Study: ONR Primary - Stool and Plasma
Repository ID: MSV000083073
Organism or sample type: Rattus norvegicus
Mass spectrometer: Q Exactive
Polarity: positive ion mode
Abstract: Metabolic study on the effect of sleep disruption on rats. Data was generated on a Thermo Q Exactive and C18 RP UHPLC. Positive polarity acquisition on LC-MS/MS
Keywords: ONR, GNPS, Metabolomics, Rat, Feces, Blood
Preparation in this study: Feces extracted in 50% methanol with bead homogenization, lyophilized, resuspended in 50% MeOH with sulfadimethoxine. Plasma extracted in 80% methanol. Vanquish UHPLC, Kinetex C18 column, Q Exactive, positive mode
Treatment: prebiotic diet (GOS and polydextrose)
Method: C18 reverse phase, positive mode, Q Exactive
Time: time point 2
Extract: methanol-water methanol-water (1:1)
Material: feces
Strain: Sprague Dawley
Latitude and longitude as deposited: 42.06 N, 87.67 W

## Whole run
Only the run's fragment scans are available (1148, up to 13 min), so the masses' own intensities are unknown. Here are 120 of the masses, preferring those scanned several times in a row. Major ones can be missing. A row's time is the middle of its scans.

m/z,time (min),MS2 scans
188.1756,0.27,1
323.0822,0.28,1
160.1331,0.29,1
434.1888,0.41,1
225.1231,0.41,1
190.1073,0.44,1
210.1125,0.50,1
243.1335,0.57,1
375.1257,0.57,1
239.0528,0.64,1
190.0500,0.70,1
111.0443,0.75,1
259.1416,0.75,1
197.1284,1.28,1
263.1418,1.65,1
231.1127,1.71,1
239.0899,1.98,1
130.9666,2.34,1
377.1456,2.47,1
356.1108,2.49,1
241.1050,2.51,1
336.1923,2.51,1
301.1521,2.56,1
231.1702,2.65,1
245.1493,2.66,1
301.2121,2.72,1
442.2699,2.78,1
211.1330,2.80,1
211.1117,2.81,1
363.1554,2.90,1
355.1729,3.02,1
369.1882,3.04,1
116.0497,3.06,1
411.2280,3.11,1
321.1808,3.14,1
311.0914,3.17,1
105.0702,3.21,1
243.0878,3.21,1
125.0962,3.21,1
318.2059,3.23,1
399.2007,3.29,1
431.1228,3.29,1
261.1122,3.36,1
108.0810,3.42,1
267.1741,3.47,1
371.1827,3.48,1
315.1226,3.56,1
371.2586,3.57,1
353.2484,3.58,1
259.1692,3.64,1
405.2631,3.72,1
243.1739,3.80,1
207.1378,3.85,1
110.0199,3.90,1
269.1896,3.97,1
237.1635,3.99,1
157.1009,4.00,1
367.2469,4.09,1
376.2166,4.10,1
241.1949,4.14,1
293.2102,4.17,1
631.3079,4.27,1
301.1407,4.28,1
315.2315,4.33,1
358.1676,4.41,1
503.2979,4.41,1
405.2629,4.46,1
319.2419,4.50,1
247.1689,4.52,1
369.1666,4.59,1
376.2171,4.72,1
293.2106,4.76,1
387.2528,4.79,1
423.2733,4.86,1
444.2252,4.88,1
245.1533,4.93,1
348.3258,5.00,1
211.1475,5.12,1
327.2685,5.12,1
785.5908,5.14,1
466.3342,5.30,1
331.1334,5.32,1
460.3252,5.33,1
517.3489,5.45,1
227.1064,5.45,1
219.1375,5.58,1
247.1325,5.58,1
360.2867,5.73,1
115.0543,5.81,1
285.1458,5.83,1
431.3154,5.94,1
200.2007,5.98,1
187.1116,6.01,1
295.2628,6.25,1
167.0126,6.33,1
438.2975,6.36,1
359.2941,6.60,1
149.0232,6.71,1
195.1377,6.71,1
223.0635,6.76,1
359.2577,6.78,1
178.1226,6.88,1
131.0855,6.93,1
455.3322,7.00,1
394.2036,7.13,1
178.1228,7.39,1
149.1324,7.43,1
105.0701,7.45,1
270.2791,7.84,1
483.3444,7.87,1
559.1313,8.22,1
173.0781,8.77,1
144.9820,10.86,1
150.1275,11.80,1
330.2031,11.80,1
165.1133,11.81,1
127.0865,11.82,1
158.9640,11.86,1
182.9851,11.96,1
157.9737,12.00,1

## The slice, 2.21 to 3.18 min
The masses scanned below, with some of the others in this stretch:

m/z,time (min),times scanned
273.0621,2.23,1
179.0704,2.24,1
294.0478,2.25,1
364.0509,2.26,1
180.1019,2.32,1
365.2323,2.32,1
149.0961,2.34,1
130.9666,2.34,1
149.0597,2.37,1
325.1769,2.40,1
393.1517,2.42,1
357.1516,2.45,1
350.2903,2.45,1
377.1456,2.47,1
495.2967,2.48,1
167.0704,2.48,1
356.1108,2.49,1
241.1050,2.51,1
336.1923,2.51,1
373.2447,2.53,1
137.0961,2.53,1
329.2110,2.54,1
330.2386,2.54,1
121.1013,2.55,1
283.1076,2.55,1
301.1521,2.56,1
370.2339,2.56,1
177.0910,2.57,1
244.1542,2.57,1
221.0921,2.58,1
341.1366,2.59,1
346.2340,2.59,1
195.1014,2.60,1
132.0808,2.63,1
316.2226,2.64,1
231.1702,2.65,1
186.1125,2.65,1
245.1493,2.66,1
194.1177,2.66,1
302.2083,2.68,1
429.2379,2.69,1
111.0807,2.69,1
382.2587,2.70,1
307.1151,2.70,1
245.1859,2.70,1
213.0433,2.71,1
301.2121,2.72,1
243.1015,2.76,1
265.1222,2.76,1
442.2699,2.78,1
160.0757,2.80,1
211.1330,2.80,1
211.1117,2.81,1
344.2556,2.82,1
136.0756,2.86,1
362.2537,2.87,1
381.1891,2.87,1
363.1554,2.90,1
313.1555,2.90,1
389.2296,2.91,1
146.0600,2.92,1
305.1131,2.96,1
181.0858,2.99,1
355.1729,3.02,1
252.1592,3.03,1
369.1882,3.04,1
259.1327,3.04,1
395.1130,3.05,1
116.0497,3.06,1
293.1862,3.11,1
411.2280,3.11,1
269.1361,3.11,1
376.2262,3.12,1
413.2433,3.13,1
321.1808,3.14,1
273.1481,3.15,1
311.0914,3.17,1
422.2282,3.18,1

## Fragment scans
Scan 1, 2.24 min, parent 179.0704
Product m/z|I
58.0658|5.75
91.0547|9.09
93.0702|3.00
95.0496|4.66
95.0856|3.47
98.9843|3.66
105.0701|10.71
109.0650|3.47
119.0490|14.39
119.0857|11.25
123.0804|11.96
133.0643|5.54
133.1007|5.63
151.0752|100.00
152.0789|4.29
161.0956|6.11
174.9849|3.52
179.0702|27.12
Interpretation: The ion is C10H11O3+. Estimated probability 1.00.
Fragment ions:
- 91.0547 C7H7+ (loss of C3H4O3)
- 95.0496 C6H7O+ (loss of C4H4O2)
- 105.0701 C8H9+ (loss of C2H2O3)
- 119.0490 C8H7O+ (loss of C2H4O2)
- 123.0804 C8H11O+ (loss of C2O2)
- 133.0643 C9H9O+ (loss of CH2O2)
- 151.0752 C9H11O2+ (loss of CO)
- 179.0702 precursor

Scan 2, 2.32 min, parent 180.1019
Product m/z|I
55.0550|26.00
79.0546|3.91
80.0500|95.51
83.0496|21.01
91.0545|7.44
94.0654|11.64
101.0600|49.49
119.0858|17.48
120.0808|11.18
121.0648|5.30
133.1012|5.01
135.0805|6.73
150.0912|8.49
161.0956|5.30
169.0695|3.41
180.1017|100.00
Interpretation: The ion is C10H14NO2+. Estimated probability 1.00.
Fragment ions:
- 55.0550 C4H7+ (loss of C6H7NO2)
- 79.0546 C6H7+ (loss of C4H7NO2)
- 80.0500 C5H6N+ (loss of C5H8O2)
- 83.0496 C5H7O+ (loss of C5H7NO)
- 91.0545 C7H7+ (loss of C3H7NO2)
- 94.0654 C6H8N+ (loss of C4H6O2)
- 101.0600 C5H9O2+ (loss of C5H5N)
- 119.0858 C9H11+ (loss of CH3NO2)
- 120.0808 C8H10N+ (loss of C2H4O2)
- 121.0648 C8H9O+ (loss of C2H5NO)
- 135.0805 C9H11O+ (loss of CH3NO)
- 150.0912 C9H12NO+ (loss of CH2O)
- 180.1017 precursor
Structure candidates for C10H14NO2 [M]+, most likely first:
- carboxybutylpyridinium, O=C(O)CCCC[n+]1ccccc1, p=29%
- none of these, p=71%

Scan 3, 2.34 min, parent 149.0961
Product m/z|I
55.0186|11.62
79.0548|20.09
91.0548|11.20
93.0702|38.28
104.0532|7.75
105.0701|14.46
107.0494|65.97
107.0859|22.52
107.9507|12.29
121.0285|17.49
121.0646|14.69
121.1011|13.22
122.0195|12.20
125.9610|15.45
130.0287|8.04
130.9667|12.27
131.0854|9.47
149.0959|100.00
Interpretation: The ion is C10H13O+. Estimated probability 1.00.
Fragment ions:
- 55.0186 C3H3O+ (loss of C7H10)
- 79.0548 C6H7+ (loss of C4H6O)
- 91.0548 C7H7+ (loss of C3H6O)
- 93.0702 C7H9+ (loss of C3H4O)
- 105.0701 C8H9+ (loss of C2H4O)
- 107.0494 C7H7O+ (loss of C3H6)
- 107.0859 C8H11+ (loss of C2H2O)
- 121.0646 C8H9O+ (loss of C2H4)
- 121.1011 C9H13+ (loss of CO)
- 131.0854 C10H11+ (loss of H2O)
- 149.0959 precursor

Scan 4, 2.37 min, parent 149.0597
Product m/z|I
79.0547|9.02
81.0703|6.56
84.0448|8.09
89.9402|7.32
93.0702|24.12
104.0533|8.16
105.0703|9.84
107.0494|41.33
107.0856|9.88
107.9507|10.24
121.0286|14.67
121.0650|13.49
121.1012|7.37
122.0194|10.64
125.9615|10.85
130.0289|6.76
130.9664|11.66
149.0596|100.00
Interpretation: The ion is C9H9O2+. Estimated probability 1.00.
Fragment ions:
- 79.0547 C6H7+ (loss of C3H2O2)
- 93.0702 C7H9+ (loss of C2O2)
- 105.0703 C8H9+ (loss of CO2)
- 107.0494 C7H7O+ (loss of C2H2O)
- 121.0286 C7H5O2+ (loss of C2H4)
- 121.0650 C8H9O+ (loss of CO)
- 149.0596 precursor

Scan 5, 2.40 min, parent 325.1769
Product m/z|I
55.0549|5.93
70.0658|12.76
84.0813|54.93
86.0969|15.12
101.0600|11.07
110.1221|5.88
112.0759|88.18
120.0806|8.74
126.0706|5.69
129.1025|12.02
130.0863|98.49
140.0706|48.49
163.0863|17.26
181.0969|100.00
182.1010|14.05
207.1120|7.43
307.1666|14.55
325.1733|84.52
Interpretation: Losses from the precursor: H2O to 307.1666. Small ions: 140.0706 C7H10NO2+, 130.0863 C6H12NO2+, 129.1025 C6H13N2O+, 120.0806 C8H10N+, 112.0759 C6H10NO+, 101.0600 C5H9O2+, 86.0969 C5H12N+, 84.0813 C5H10N+, 55.0549 C4H7+. No confident formula. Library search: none.

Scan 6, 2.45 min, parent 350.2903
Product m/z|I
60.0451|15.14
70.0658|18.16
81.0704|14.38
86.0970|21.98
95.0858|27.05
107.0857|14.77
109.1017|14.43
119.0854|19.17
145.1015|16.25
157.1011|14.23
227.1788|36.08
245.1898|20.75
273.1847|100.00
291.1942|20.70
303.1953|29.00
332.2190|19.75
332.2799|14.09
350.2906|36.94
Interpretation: Losses from the precursor: H2O to 332.2799. Small ions: 145.1015 C11H13+, 119.0854 C9H11+, 109.1017 C8H13+, 107.0857 C8H11+, 95.0858 C7H11+, 86.0970 C5H12N+, 81.0704 C6H9+, 70.0658 C4H8N+. No confident formula. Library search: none.

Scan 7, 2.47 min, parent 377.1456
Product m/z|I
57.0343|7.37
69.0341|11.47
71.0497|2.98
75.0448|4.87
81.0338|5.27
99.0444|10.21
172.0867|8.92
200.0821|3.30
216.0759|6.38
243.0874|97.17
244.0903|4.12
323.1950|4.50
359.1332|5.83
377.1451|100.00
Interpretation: C17H20N4O6, seen as [M+H]+. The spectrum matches Riboflavin, Cc1cc2nc3c(O)nc(=O)nc-3n(CC(O)C(O)C(O)CO)c2cc1C (MSI level 2). Isomers are not excluded.
Fragment ions:
- 57.0343 C3H5O+
- 69.0341 C4H5O+
- 71.0497 C4H7O+
- 75.0448 C3H7O2+
- 81.0338 C5H5O+
- 99.0444 C5H7O2+
- 172.0867 C10H10N3+
- 200.0821 C11H10N3O+ (loss of C6H11NO5)
- 216.0759 C11H10N3O2+ (loss of C6H11NO4)
- 377.1451 precursor

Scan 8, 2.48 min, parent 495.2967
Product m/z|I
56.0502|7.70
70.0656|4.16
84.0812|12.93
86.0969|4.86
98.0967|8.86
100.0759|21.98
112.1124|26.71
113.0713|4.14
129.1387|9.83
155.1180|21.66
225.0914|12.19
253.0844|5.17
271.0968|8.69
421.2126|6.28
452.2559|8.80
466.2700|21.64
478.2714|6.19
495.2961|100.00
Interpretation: C28H39N4O4+; most likely C28H38N4O4 as [M+H]+. No structure assigned. Estimated probability 0.93. Class: Macrolactams.
Fragment ions:
- 56.0502 C3H6N+
- 70.0656 C4H8N+
- 84.0812 C5H10N+
- 86.0969 C5H12N+
- 98.0967 C6H12N+
- 100.0759 C5H10NO+
- 112.1124 C7H14N+
- 113.0713 C5H9N2O+
- 129.1387 C7H17N2+
- 155.1180 C8H15N2O+
- 225.0914 C15H13O2+
- 253.0844 C14H11N3O2+•
- 271.0968 C16H15O4+
- 421.2126 C25H29N2O4+ (loss of C3H10N2)
- 452.2559 C26H34N3O4+ (loss of C2H5N)
- 466.2700 C27H36N3O4+ (loss of CH3N)
- 478.2714 C28H36N3O4+ (loss of NH3)
- 495.2961 precursor
Structure candidates for C28H38N4O4 [M+H]+, most likely first:
- O=C1CC2NCCCNCCCCN(CCCN1)C(=O)CCc1ccc(O)c(c1)Oc1ccc2cc1 (in silico), p=17%
- O=C1CC2NCCCNCCCCN(CCCN1)C(=O)C(Cc1ccc(O)cc1)c1cc2ccc1O (in silico), p=3%
- none of these, p=80%

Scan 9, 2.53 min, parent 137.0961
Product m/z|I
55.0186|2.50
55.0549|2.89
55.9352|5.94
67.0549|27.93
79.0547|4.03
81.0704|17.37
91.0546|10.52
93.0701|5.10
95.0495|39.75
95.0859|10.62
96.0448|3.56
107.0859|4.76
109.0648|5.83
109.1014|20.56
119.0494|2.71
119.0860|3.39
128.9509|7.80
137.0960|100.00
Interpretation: The ion is C9H13O+. Estimated probability 1.00.
Fragment ions:
- 55.0186 C3H3O+ (loss of C6H10)
- 55.0549 C4H7+ (loss of C5H6O)
- 67.0549 C5H7+ (loss of C4H6O)
- 79.0547 C6H7+ (loss of C3H6O)
- 81.0704 C6H9+ (loss of C3H4O)
- 91.0546 C7H7+ (loss of C2H6O)
- 93.0701 C7H9+ (loss of C2H4O)
- 95.0495 C6H7O+ (loss of C3H6)
- 95.0859 C7H11+ (loss of C2H2O)
- 107.0859 C8H11+ (loss of CH2O)
- 109.0648 C7H9O+ (loss of C2H4)
- 109.1014 C8H13+ (loss of CO)
- 119.0860 C9H11+ (loss of H2O)
- 137.0960 precursor

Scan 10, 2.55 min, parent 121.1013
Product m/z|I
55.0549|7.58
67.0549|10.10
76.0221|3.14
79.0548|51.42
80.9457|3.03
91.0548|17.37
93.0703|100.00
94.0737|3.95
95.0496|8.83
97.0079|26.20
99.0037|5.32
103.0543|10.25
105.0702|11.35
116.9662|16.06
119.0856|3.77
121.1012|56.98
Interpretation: The ion is C9H13+. Estimated probability 1.00.
Fragment ions:
- 55.0549 C4H7+ (loss of C5H6)
- 67.0549 C5H7+ (loss of C4H6)
- 79.0548 C6H7+ (loss of C3H6)
- 91.0548 C7H7+ (loss of C2H6)
- 93.0703 C7H9+ (loss of C2H4)
- 105.0702 C8H9+ (loss of CH4)
- 121.1012 precursor

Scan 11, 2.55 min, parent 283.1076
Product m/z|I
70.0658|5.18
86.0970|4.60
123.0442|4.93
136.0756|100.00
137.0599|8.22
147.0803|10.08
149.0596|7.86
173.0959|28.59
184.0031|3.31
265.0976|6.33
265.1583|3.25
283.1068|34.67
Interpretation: Ion formula probably C16H15N2O3+. Another ion of the same compound would help confirm this. Estimated probability 0.63.
Fragment ions:
- 70.0658 C4H8N+
- 123.0442 C7H7O2+ (loss of C9H8N2O)
- 136.0756 C8H10NO+ (loss of C8H5NO2)
- 137.0599 C8H9O2+ (loss of C8H6N2O)
- 147.0803 C10H11O+ (loss of C6H4N2O2)
- 149.0596 C9H9O2+ (loss of C7H6N2O)
- 173.0959 C12H13O+ (loss of C4H2N2O2)
- 265.0976 C16H13N2O2+ (loss of H2O)
- 283.1068 precursor

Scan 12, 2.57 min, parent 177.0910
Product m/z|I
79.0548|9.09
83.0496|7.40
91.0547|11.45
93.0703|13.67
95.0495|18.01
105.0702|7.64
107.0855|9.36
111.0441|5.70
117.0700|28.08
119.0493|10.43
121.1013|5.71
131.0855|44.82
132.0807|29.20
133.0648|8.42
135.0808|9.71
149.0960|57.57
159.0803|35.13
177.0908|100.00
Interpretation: The ion is C11H13O2+. Estimated probability 1.00.
Fragment ions:
- 79.0548 C6H7+ (loss of C5H6O2)
- 83.0496 C5H7O+ (loss of C6H6O)
- 91.0547 C7H7+ (loss of C4H6O2)
- 93.0703 C7H9+ (loss of C4H4O2)
- 95.0495 C6H7O+ (loss of C5H6O)
- 105.0702 C8H9+ (loss of C3H4O2)
- 107.0855 C8H11+ (loss of C3H2O2)
- 111.0441 C6H7O2+ (loss of C5H6)
- 117.0700 C9H9+ (loss of C2H4O2)
- 119.0493 C8H7O+ (loss of C3H6O)
- 121.1013 C9H13+ (loss of C2O2)
- 131.0855 C10H11+ (loss of CH2O2)
- 133.0648 C9H9O+ (loss of C2H4O)
- 135.0808 C9H11O+ (loss of C2H2O)
- 149.0960 C10H13O+ (loss of CO)
- 159.0803 C11H11O+ (loss of H2O)
- 177.0908 precursor

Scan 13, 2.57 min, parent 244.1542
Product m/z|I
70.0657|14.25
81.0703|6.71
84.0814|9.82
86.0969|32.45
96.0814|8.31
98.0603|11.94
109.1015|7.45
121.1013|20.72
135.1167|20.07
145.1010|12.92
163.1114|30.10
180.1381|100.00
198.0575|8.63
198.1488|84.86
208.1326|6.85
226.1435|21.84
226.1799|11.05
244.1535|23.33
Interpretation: The ion is C12H22NO4+. Estimated probability 1.00.
Fragment ions:
- 70.0657 C4H8N+ (loss of C8H14O4)
- 81.0703 C6H9+ (loss of C6H13NO4)
- 84.0814 C5H10N+ (loss of C7H12O4)
- 86.0969 C5H12N+ (loss of C7H10O4)
- 96.0814 C6H10N+ (loss of C6H12O4)
- 98.0603 C5H8NO+ (loss of C7H14O3)
- 109.1015 C8H13+ (loss of C4H9NO4)
- 121.1013 C9H13+ (loss of C3H9NO4)
- 135.1167 C10H15+ (loss of C2H7NO4)
- 145.1010 C11H13+
- 163.1114 C11H15O+
- 180.1381 C11H18NO+ (loss of CH2O2 + H2O)
- 198.1488 C11H20NO2+ (loss of CH2O2)
- 208.1326 C12H18NO2+ (loss of 2 H2O)
- 226.1435 C12H20NO3+ (loss of H2O)
- 244.1535 precursor

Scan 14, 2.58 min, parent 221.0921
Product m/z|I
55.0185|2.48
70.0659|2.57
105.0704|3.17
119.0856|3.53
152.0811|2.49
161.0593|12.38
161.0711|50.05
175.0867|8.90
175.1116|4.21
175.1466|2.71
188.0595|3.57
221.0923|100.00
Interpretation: C11H13N2O3+; most likely C11H12N2O3 as [M+H]+. No structure assigned. Estimated probability 0.86.
Fragment ions:
- 55.0185 C3H3O+ (loss of C8H10N2O2)
- 70.0659 C4H8N+ (loss of C7H5NO3)
- 105.0704 C8H9+ (loss of C3H4N2O3)
- 119.0856 C9H11+ (loss of C2H2N2O3)
- 161.0593 C10H9O2+ (loss of CH4N2O)
- 161.0711 C9H9N2O+ (loss of C2H4O2)
- 175.0867 C10H11N2O+ (loss of CH2O2)
- 221.0923 precursor

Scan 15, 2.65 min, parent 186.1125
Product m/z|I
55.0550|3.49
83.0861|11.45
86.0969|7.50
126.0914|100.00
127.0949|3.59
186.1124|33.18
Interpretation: The ion is C9H16NO3+. Estimated probability 0.99.
Fragment ions:
- 83.0861 C6H11+ (loss of C3H5NO3)
- 86.0969 C5H12N+ (loss of C4H4O3)
- 126.0914 C7H12NO+ (loss of C2H4O2)
- 186.1124 precursor

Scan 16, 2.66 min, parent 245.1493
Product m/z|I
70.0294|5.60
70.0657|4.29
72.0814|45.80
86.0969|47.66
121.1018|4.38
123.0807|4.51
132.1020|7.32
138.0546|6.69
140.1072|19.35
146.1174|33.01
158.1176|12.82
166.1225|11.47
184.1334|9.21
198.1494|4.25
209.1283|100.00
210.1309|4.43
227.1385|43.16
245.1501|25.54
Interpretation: The ion is C11H21N2O4+. Estimated probability 0.99.
Fragment ions:
- 70.0294 C3H4NO+ (loss of C8H17NO3)
- 70.0657 C4H8N+ (loss of C7H13NO4)
- 72.0814 C4H10N+ (loss of C7H11NO4)
- 86.0969 C5H12N+ (loss of C6H9NO4)
- 121.1018 C9H13+ (loss of C2H8N2O4)
- 123.0807 C8H11O+ (loss of C3H10N2O3)
- 132.1020 C6H14NO2+ (loss of C5H7NO2)
- 140.1072 C8H14NO+ (loss of C3H7NO3)
- 146.1174 C7H16NO2+ (loss of C4H5NO2)
- 158.1176 C8H16NO2+ (loss of C3H5NO2)
- 166.1225 C10H16NO+ (loss of CH5NO3)
- 184.1334 C10H18NO2+ (loss of CH3NO2)
- 209.1283 C11H17N2O2+ (loss of 2 H2O)
- 227.1385 C11H19N2O3+ (loss of H2O)
- 245.1501 precursor

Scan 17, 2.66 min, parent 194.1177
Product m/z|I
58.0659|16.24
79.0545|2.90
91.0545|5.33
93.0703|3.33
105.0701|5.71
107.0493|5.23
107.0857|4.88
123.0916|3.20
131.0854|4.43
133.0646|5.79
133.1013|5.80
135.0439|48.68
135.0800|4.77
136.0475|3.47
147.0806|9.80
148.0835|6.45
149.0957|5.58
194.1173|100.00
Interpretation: The ion is C11H16NO2+. Estimated probability 1.00.
Fragment ions:
- 79.0545 C6H7+ (loss of C5H9NO2)
- 91.0545 C7H7+ (loss of C4H9NO2)
- 93.0703 C7H9+ (loss of C4H7NO2)
- 105.0701 C8H9+ (loss of C3H7NO2)
- 107.0493 C7H7O+ (loss of C4H9NO)
- 107.0857 C8H11+ (loss of C3H5NO2)
- 131.0854 C10H11+ (loss of CH5NO2)
- 133.0646 C9H9O+ (loss of C2H7NO)
- 133.1013 C10H13+ (loss of CH3NO2)
- 135.0439 C8H7O2+ (loss of C3H9N)
- 135.0800 C9H11O+ (loss of C2H5NO)
- 147.0806 C10H11O+ (loss of CH5NO)
- 149.0957 C10H13O+ (loss of CH3NO)
- 194.1173 precursor

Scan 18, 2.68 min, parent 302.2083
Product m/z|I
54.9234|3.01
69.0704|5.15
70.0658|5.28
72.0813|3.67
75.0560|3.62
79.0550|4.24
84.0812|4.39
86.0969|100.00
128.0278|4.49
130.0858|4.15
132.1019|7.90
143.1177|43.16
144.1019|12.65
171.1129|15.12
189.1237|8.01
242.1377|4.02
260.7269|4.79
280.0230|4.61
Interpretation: C14H28N3O4+; most likely C14H27N3O4 as [M+H]+. No structure assigned. Estimated probability 0.96.
Fragment ions:
- 69.0704 C5H9+
- 70.0658 C4H8N+
- 79.0550 C6H7+
- 84.0812 C5H10N+
- 86.0969 C5H12N+
- 130.0858 C6H12NO2+ (loss of C8H16N2O2)
- 132.1019 C6H14NO2+ (loss of C8H14N2O2)
- 143.1177 C7H15N2O+ (loss of C7H13NO3)
- 144.1019 C7H14NO2+ (loss of C7H14N2O2)
- 171.1129 C8H15N2O2+ (loss of C6H13NO2)
- 189.1237 C8H17N2O3+ (loss of C6H11NO)
Structure candidates for C14H27N3O4 [M+H]+, most likely first:
- Gly-Ile-Ile, CCC(C)C(NC(=O)C(NC(=O)CN)C(C)CC)C(=O)O, p=17%
- Gly-Leu-Ile, CCC(C)C(NC(=O)C(CC(C)C)NC(=O)CN)C(=O)O, p=5%
- Gly-Ile-Leu, CCC(C)C(NC(=O)CN)C(=O)NC(CC(C)C)C(=O)O, p=4%
- none of these, p=74%

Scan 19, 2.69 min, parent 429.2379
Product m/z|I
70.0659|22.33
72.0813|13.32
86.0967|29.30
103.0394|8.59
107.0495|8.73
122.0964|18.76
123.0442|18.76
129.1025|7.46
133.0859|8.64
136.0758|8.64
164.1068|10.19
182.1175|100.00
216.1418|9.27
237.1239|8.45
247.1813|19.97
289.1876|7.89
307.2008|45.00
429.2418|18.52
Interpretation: Formula candidates: C24H33N2O5+, score 0.59. Top candidate: [M+H]+ of C24H32N2O5. Under C24H33N2O5+: assigned ions: 307.2008 C17H27N2O3+, 247.1813 C15H23N2O+, 237.1239 C12H17N2O3+, 182.1175 C10H16NO2+, 164.1068 C10H14NO+, 136.0758 C8H10NO+, 129.1025 C6H13N2O+, 123.0442 C7H7O2+, 122.0964 C8H12N+, 107.0495 C7H7O+, 103.0394 C4H7O3+, 86.0967 C5H12N+, 72.0813 C4H10N+, 70.0659 C4H8N+. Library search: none.

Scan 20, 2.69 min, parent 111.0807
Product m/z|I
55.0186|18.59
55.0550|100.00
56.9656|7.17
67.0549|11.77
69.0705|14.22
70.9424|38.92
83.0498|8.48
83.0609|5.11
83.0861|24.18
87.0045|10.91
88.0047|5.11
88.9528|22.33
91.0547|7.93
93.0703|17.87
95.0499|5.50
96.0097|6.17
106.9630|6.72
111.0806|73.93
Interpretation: The ion is C7H11O+. Estimated probability 1.00.
Fragment ions:
- 55.0186 C3H3O+ (loss of C4H8)
- 55.0550 C4H7+ (loss of C3H4O)
- 67.0549 C5H7+ (loss of C2H4O)
- 69.0705 C5H9+ (loss of C2H2O)
- 83.0498 C5H7O+ (loss of C2H4)
- 83.0861 C6H11+ (loss of CO)
- 93.0703 C7H9+ (loss of H2O)
- 95.0499 C6H7O+ (loss of CH4)
- 111.0806 precursor

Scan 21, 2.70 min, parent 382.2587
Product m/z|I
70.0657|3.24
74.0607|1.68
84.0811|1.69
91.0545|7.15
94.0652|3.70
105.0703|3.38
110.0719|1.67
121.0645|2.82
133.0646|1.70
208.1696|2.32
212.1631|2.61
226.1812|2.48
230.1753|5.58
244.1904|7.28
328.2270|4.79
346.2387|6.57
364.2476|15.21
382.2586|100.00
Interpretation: C21H36NO5+; most likely C21H35NO5 as [M+H]+. No structure assigned. Estimated probability 0.96.
Fragment ions:
- 70.0657 C4H8N+
- 74.0607 C3H8NO+
- 84.0811 C5H10N+
- 91.0545 C7H7+
- 94.0652 C6H8N+
- 105.0703 C8H9+
- 121.0645 C8H9O+
- 133.0646 C9H9O+
- 208.1696 C13H22NO+ (loss of C8H14O4)
- 226.1812 C13H24NO2+ (loss of C8H12O3)
- 230.1753 C12H24NO3+ (loss of C9H12O2)
- 244.1904 C13H26NO3+ (loss of C8H10O2)
- 328.2270 C21H30NO2+ (loss of 3 H2O)
- 346.2387 C21H32NO3+ (loss of 2 H2O)
- 364.2476 C21H34NO4+ (loss of H2O)
- 382.2586 precursor

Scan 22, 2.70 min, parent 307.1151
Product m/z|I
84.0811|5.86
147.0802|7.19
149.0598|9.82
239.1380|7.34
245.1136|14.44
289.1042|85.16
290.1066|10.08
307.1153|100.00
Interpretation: The ion is C14H20NaO6+. Estimated probability 0.98.
Fragment ions:
- 147.0802 C10H11O+ (loss of C4H9NaO5)
- 149.0598 C9H9O2+ (loss of C5H11NaO4)
- 289.1042 C14H18NaO5+ (loss of H2O)
- 307.1153 precursor

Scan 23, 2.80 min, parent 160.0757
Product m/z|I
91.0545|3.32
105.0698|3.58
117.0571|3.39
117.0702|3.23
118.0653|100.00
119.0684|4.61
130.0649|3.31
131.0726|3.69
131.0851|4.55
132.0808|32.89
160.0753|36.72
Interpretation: The ion is C10H10NO+. Possibly formed in the source. Estimated probability 1.00.
Fragment ions:
- 118.0653 C8H8N+ (loss of C2H2O)
- 132.0808 C9H10N+ (loss of CO)
- 160.0753 precursor

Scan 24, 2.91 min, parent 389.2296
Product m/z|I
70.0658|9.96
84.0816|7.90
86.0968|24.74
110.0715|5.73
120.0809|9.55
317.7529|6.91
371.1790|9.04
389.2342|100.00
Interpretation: Small ions: 120.0809 C8H10N+, 110.0715 C5H8N3+, 86.0968 C5H12N+. No confident formula. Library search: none.

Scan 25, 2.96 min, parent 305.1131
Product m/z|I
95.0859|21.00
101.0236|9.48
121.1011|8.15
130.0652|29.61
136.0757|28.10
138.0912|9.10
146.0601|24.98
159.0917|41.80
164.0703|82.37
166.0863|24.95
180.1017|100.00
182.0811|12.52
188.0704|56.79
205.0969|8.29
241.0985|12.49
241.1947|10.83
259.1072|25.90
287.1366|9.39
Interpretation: [M+H]+ of C15H16N2O5; best candidate, uncertain: 2-(3-carboxypropanoylamino)-3-indol-3-ylpropanoic acid, O=C(O)CCC(=O)NC(Cc1c[nH]c2ccccc12)C(=O)O. Estimated probability 0.53.
Fragment ions:
- 95.0859 C7H11+
- 101.0236 C4H5O3+
- 121.1011 C9H13+ (loss of C6H4N2O5)
- 130.0652 C9H8N+ (loss of C6H9NO5)
- 136.0757 C8H10NO+ (loss of C7H7NO4)
- 138.0912 C8H12NO+ (loss of C7H5NO4)
- 146.0601 C9H8NO+ (loss of C6H9NO4)
- 159.0917 C10H11N2+ (loss of C5H6O5)
- 164.0703 C9H10NO2+ (loss of C6H7NO3)
- 166.0863 C9H12NO2+ (loss of C6H5NO3)
- 180.1017 C10H14NO2+ (loss of C5H3NO3)
- 182.0811 C9H12NO3+ (loss of C6H5NO2)
- 188.0704 C11H10NO2+ (loss of C4H7NO3)
- 205.0969 C11H13N2O2+ (loss of C4H4O3)
- 259.1072 C14H15N2O3+ (loss of CH2O2)
Structure candidates for C15H16N2O5 [M+H]+, most likely first:
- 2-(3-carboxypropanoylamino)-3-indol-3-ylpropanoic acid, O=C(O)CCC(=O)NC(Cc1c[nH]c2ccccc12)C(=O)O, p=53%
- NC(Cc1c[nH]c2ccccc12)C(=O)OC(=O)CCC(=O)O, p=4%
- none of these, p=43%

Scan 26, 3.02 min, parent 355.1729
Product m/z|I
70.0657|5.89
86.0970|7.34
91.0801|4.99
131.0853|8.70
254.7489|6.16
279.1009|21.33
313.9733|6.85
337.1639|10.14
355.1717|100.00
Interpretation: Losses from the precursor: H2O to 337.1639. Small ions: 131.0853 C10H11+, 86.0970 C5H12N+, 70.0657 C4H8N+. No confident formula. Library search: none.

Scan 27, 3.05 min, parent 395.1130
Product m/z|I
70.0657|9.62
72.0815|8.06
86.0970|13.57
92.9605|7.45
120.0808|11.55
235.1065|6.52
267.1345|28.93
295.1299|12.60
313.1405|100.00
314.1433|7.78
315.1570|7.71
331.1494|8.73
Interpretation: Small ions: 120.0808 C8H10N+, 86.0970 C5H12N+, 70.0657 C4H8N+. No confident formula. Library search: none.

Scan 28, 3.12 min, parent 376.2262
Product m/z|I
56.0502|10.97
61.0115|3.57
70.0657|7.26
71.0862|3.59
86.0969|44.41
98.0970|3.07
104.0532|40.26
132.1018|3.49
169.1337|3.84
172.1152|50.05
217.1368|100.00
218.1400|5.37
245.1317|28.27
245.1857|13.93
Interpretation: C17H34N3O4S+; most likely C17H33N3O4S as [M+H]+. No structure assigned. Estimated probability 0.98.
Fragment ions:
- 56.0502 C3H6N+
- 70.0657 C4H8N+
- 86.0969 C5H12N+
- 104.0532 C4H10NS+
- 172.1152 C9H18NS+
- 217.1368 C10H21N2OS+ (loss of C7H13NO3)
- 245.1317 C11H21N2O2S+ (loss of C6H13NO2)
- 245.1857 C12H25N2O3+ (loss of C5H9NOS)

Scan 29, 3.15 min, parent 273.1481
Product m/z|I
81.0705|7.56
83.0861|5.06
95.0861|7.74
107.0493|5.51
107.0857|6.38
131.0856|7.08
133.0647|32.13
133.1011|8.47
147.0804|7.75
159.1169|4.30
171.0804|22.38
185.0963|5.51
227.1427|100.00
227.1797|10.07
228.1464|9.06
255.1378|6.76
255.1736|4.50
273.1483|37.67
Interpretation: The ion is C17H21O3+. Estimated probability 1.00.
Fragment ions:
- 81.0705 C6H9+ (loss of C11H12O3)
- 83.0861 C6H11+ (loss of C11H10O3)
- 95.0861 C7H11+ (loss of C10H10O3)
- 107.0493 C7H7O+ (loss of C10H14O2)
- 107.0857 C8H11+ (loss of C9H10O3)
- 131.0856 C10H11+ (loss of C7H10O3)
- 133.0647 C9H9O+ (loss of C8H12O2)
- 133.1011 C10H13+ (loss of C7H8O3)
- 147.0804 C10H11O+ (loss of C7H10O2)
- 159.1169 C12H15+ (loss of C5H6O3)
- 171.0804 C12H11O+ (loss of C5H10O2)
- 185.0963 C13H13O+ (loss of C4H8O2)
- 227.1427 C16H19O+ (loss of CH2O2)
- 255.1378 C17H19O2+ (loss of H2O)
- 273.1483 precursor

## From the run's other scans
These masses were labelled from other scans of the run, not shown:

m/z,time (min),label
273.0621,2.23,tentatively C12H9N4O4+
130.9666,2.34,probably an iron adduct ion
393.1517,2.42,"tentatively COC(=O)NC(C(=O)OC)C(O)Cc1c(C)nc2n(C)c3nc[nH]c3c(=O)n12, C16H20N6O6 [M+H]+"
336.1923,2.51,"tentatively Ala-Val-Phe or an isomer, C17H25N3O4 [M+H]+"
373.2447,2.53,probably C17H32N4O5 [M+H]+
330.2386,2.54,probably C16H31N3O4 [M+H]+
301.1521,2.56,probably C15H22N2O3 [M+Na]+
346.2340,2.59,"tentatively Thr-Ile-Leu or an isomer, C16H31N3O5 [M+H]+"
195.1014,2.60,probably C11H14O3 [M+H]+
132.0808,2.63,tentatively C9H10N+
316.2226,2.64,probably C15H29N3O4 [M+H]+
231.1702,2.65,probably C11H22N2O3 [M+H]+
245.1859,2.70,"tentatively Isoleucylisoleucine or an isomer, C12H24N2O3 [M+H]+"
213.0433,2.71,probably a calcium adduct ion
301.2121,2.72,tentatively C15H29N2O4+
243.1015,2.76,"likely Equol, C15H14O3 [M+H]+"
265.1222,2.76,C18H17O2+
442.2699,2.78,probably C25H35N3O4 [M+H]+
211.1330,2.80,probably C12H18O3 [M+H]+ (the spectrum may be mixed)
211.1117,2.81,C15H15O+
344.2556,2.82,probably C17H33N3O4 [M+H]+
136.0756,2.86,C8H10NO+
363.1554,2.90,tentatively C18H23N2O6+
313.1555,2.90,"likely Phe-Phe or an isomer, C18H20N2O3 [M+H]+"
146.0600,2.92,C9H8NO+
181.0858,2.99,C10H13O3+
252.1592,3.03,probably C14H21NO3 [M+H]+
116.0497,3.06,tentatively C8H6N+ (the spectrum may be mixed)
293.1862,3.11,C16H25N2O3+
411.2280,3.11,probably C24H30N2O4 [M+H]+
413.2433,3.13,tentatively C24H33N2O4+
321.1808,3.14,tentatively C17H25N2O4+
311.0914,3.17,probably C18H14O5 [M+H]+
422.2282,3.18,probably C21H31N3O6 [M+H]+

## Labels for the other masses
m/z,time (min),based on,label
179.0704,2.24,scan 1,C10H11O3+
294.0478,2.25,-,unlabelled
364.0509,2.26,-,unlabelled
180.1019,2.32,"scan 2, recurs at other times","C10H14NO2+ (perhaps background, or a peak's tail)"
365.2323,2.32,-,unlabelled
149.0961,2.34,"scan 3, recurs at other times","C10H13O+ (perhaps background, or a peak's tail)"
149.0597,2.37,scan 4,C9H9O2+
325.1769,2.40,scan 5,unlabelled
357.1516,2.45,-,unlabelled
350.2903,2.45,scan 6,unlabelled
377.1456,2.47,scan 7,"putatively Riboflavin, C17H20N4O6 [M+H]+"
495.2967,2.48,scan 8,probably C28H38N4O4 [M+H]+
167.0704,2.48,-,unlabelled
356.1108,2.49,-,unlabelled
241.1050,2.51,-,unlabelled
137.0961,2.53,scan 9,C9H13O+
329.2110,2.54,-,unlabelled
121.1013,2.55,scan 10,C9H13+
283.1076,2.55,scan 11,tentatively C16H15N2O3+
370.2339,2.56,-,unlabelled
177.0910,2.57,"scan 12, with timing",probably [M+H-H2O]+ of the molecule that gives 195.1014 (C11H14O3)
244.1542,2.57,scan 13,C12H22NO4+
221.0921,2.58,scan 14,probably C11H12N2O3 [M+H]+
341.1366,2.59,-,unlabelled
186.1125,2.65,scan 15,C9H16NO3+
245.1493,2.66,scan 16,C11H21N2O4+
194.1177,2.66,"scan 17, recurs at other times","C11H16NO2+ (perhaps background, or a peak's tail)"
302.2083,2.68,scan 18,probably C14H27N3O4 [M+H]+
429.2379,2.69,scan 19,unlabelled
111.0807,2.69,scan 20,C7H11O+
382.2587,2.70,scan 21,probably C21H35NO5 [M+H]+
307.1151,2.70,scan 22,C14H20NaO6+
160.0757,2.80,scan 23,C10H10NO+
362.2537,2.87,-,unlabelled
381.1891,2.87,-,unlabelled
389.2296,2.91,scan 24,unlabelled
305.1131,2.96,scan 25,"tentatively 2-(3-carboxypropanoylamino)-3-indol-3-ylpropanoic acid, C15H16N2O5 [M+H]+"
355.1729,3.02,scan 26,unlabelled
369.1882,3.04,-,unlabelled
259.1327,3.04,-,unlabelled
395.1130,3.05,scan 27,unlabelled
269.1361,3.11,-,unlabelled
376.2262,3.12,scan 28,probably C17H33N3O4S [M+H]+
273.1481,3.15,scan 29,C17H21O3+

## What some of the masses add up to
- At 2.60 min, 2 masses probably come from one molecule, C11H14O3: 195.1014 [M+H]+ and 177.0910 [M+H-H2O]+.